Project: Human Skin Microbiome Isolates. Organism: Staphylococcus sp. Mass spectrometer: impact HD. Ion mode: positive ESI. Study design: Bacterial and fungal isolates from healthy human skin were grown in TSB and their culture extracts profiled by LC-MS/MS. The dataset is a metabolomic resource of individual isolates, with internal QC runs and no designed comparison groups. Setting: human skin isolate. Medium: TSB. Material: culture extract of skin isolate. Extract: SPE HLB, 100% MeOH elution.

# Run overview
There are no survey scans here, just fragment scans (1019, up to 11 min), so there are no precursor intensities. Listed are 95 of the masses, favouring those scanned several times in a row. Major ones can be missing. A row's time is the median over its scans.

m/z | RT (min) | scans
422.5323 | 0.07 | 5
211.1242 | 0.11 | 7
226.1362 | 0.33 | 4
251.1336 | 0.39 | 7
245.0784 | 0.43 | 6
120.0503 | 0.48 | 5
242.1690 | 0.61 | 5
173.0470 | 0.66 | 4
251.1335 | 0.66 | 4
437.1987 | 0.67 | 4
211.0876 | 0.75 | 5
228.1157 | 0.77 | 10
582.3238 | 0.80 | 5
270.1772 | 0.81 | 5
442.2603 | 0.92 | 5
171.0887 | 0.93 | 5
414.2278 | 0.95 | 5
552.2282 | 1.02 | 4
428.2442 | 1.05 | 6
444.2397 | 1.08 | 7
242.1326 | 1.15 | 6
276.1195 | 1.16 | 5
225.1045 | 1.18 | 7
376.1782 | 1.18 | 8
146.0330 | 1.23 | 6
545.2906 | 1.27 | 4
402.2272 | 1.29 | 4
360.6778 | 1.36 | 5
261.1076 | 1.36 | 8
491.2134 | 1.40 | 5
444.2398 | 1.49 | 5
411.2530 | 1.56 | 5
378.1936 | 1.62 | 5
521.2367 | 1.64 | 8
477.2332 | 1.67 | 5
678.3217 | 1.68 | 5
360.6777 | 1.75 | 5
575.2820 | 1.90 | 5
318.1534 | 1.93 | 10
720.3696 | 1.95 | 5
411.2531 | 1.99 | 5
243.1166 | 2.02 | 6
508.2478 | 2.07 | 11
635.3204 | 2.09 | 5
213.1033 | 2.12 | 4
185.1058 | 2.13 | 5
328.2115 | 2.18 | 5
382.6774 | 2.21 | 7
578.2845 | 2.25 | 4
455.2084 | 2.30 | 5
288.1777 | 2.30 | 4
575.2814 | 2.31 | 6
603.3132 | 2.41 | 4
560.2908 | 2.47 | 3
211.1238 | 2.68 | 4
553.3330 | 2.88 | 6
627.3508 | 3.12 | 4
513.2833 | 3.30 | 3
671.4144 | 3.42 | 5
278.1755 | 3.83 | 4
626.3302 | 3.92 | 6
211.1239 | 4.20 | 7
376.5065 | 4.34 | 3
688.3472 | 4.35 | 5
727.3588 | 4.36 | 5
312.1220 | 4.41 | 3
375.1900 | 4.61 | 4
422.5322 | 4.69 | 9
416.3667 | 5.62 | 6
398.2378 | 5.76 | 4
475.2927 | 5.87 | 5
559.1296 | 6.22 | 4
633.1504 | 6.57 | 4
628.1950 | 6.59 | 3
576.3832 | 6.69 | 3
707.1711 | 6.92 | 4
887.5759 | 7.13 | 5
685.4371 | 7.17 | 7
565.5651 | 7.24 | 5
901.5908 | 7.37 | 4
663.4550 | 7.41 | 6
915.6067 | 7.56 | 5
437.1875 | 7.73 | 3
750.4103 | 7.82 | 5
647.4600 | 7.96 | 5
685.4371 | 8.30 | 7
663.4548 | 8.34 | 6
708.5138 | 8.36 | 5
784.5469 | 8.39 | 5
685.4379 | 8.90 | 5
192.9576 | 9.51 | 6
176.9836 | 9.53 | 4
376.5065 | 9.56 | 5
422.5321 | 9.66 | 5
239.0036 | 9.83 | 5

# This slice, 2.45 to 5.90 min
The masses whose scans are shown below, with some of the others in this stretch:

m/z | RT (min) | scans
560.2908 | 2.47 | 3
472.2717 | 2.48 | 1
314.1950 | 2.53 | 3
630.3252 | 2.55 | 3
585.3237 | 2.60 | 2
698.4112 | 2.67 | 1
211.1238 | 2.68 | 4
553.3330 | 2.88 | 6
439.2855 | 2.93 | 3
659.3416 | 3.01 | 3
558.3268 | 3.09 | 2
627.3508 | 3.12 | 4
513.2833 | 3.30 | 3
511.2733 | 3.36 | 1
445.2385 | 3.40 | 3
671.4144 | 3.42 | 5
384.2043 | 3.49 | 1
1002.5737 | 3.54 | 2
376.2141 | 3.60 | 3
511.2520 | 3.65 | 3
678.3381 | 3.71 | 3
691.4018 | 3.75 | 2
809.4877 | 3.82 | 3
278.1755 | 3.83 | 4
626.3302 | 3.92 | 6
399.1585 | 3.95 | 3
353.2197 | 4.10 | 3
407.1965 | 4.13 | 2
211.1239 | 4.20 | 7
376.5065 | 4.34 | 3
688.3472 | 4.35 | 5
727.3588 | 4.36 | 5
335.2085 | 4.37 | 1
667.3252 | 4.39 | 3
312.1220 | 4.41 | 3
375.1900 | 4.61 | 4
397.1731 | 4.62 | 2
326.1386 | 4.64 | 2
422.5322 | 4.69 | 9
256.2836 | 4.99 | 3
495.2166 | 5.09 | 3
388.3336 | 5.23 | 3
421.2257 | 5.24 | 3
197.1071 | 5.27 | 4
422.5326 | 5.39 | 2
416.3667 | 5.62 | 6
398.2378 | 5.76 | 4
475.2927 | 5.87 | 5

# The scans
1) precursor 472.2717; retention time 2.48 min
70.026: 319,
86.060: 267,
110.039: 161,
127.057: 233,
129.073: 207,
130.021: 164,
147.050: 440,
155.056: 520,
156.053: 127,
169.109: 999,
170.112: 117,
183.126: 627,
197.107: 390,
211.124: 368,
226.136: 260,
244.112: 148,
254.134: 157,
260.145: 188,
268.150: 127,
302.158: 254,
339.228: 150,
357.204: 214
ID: By mass alone: 86.060 C4H8NO+.

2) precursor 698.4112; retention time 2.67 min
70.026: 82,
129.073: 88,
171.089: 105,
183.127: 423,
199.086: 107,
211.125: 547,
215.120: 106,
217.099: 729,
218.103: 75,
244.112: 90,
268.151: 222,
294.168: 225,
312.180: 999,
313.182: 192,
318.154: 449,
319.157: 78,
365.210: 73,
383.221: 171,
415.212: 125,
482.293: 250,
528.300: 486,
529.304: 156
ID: Tentative formulas, best first: C33H62N3NaO9P+ 0.28.

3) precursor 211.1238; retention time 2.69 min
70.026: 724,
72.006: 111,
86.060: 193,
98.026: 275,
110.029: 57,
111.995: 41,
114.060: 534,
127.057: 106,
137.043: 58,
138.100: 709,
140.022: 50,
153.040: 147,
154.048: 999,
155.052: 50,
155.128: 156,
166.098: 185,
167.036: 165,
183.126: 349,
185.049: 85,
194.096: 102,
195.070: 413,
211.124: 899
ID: Mass differences fit NH3 to 194.096.

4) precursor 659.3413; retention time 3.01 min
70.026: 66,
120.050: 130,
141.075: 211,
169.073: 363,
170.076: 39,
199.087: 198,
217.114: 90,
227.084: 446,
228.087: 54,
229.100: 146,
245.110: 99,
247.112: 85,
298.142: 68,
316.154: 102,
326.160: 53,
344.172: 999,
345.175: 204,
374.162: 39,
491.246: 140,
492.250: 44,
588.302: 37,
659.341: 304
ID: Ion formula probably C32H47N6O9+. This spectrum alone may not be enough to confirm it. Confidence 0.74.
Candidates for C32H46N6O9 [M+H]+, with the chance of each:
- 15% CC(N)C(=O)N1CCCC1C(=O)NC(Cc1ccccc1)C(=O)N1CCCC1C(=O)NC(CCC(=O)O)C(=O)NC(C(=O)O)C(C)C (in silico)
- 85% none of these
Fragment ions:
- 659.341: C32H47N6O9+ precursor
- 491.246: C19H35N6O9+
- 344.172: C17H22N5O3+
- 326.160: C16H24NO6+
- 316.154: C18H22NO4+
- 247.112: C18H15O+
- 245.110: C5H17N4O7+
- 199.087: C12H11N2O+
- 169.073: C8H11NO3+•

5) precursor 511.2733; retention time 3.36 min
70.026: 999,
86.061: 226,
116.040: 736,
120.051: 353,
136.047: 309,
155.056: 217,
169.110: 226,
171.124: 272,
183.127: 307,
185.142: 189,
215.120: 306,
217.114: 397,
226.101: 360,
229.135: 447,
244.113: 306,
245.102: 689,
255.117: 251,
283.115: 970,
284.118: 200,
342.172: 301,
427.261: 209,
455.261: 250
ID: By mass alone: 171.124 C7H15N4O+, 86.061 C4H8NO+.

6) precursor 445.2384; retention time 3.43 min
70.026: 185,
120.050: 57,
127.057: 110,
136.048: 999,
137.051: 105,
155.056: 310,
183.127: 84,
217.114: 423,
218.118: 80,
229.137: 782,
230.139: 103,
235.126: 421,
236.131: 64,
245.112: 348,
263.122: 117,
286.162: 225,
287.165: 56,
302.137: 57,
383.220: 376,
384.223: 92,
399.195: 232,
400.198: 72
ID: Likely magnesium adduct ion: MgC17H38N2O8Na+. Confidence 0.53.

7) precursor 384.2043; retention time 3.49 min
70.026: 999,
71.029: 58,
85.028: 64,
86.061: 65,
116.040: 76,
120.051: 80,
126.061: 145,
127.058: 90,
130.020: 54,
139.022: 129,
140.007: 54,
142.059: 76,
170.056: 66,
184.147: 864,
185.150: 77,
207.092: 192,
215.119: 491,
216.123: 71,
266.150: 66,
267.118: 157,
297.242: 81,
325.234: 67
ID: By mass alone: 170.056 C6H8N3O3+, 85.028 C4H5O2+.

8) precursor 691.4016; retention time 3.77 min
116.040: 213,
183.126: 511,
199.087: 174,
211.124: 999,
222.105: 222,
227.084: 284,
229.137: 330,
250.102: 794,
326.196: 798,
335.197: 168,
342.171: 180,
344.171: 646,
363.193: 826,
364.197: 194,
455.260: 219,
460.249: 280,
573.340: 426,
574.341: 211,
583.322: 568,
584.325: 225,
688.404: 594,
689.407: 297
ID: Unassigned.

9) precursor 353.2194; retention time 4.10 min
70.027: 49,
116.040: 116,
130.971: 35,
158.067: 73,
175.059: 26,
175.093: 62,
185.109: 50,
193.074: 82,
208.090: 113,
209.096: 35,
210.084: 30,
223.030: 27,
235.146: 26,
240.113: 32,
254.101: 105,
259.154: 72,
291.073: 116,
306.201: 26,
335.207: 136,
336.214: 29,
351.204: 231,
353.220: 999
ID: No annotation.

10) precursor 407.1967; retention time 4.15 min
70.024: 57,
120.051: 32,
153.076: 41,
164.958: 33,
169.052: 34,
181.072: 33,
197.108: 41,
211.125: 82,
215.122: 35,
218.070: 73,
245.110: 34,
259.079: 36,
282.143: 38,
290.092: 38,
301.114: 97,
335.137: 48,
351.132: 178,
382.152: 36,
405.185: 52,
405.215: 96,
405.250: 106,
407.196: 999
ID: Mass differences fit C4H8 to 351.132. By mass alone: 153.076 C5H13O5+.

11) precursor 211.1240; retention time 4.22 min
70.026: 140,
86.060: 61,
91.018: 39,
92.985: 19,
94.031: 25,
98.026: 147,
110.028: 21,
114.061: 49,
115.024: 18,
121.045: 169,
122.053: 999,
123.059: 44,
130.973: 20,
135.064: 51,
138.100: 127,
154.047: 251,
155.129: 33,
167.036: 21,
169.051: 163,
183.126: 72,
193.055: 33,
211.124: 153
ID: No confident match or formula.

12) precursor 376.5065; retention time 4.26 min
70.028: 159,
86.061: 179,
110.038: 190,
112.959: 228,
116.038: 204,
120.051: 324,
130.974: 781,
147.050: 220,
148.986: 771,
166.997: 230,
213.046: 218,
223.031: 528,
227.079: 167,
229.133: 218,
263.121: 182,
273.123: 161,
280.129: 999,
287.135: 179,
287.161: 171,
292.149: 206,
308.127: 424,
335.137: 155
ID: Reads as inorganic or metal-containing ion. This scan alone may not settle the call. Confidence 0.77.

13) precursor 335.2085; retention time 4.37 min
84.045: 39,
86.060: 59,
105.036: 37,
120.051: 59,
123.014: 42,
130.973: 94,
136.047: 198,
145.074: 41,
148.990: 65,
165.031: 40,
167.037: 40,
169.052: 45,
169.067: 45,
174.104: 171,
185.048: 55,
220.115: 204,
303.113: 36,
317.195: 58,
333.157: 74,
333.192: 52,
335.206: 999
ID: By mass alone: 86.060 C4H8NO+, 84.045 C4H6NO+.

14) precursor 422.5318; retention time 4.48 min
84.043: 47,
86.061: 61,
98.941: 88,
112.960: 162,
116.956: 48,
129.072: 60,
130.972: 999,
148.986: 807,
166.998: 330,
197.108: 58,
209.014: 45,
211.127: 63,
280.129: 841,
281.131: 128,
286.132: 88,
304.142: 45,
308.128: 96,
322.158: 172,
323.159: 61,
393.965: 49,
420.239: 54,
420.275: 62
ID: Reads as inorganic or metal-containing ion. This scan alone may not settle the call. Confidence 0.78.

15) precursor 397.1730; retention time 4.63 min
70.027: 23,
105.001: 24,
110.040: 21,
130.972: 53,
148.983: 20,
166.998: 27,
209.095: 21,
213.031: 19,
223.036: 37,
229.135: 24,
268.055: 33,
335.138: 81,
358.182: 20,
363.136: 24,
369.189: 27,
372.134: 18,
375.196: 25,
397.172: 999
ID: Ion formula probably C20H26N2NaO5+. This scan alone may not settle the call.

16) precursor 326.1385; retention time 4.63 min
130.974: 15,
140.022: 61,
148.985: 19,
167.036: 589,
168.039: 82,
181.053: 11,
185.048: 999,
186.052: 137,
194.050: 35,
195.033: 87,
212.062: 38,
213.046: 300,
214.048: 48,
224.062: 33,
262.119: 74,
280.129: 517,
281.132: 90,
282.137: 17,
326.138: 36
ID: C19H20NO4+; most likely C19H19NO4 as [M+H]+. No structure assigned.

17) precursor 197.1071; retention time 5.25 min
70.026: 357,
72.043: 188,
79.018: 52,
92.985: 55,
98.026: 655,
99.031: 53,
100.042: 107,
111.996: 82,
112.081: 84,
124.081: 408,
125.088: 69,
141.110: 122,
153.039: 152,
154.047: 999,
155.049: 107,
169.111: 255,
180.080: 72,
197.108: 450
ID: Mass differences fit CO to 169.111.

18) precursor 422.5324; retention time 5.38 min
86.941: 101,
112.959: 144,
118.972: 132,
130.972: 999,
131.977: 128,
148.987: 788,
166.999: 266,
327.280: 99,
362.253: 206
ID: Reads as inorganic or metal-containing ion. Confidence 0.80.

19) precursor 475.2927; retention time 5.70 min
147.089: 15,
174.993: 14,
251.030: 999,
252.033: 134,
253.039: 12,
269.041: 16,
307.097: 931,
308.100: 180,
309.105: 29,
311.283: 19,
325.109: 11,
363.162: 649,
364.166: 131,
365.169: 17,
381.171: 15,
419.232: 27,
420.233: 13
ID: Ion formula probably C26H35N8O+. Another ion of the same compound would help confirm this. Much of the strong signal is not assigned to this ion.

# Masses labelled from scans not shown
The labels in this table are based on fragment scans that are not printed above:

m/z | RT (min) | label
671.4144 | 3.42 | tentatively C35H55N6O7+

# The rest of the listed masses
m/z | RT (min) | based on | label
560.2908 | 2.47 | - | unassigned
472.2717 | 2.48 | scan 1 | unassigned
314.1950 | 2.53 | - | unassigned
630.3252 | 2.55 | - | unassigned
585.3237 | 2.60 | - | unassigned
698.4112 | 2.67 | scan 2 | unassigned
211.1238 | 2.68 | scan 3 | unassigned
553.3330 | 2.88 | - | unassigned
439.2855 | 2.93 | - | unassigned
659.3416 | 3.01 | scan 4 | tentatively C32H47N6O9+
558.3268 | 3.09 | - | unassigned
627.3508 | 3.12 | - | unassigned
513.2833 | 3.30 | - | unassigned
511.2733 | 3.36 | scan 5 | unassigned
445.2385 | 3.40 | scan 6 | probably a magnesium adduct ion
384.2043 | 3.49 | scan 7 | unassigned
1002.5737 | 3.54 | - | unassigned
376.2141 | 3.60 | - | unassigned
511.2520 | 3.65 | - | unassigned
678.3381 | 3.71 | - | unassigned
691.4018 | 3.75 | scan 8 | unassigned
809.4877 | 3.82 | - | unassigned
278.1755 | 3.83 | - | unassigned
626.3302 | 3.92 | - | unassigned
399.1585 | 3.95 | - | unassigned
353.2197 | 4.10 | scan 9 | unassigned
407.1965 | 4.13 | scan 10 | unassigned
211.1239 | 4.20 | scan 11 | unassigned
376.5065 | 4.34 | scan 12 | probably an inorganic or metal-containing ion
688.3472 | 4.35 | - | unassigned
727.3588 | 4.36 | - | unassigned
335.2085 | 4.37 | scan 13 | unassigned
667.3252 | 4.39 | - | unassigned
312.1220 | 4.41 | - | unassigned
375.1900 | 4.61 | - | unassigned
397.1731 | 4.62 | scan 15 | tentatively C20H26N2NaO5+
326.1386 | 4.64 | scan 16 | probably C19H19NO4 [M+H]+
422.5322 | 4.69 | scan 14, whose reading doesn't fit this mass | unassigned
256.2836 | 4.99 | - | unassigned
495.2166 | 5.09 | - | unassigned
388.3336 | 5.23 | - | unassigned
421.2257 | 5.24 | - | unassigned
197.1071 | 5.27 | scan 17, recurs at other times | unassigned (perhaps background, or a peak's tail)
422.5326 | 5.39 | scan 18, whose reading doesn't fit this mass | unassigned
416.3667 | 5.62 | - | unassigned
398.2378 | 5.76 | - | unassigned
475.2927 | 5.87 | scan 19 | tentatively C26H35N8O+ (the spectrum may be mixed)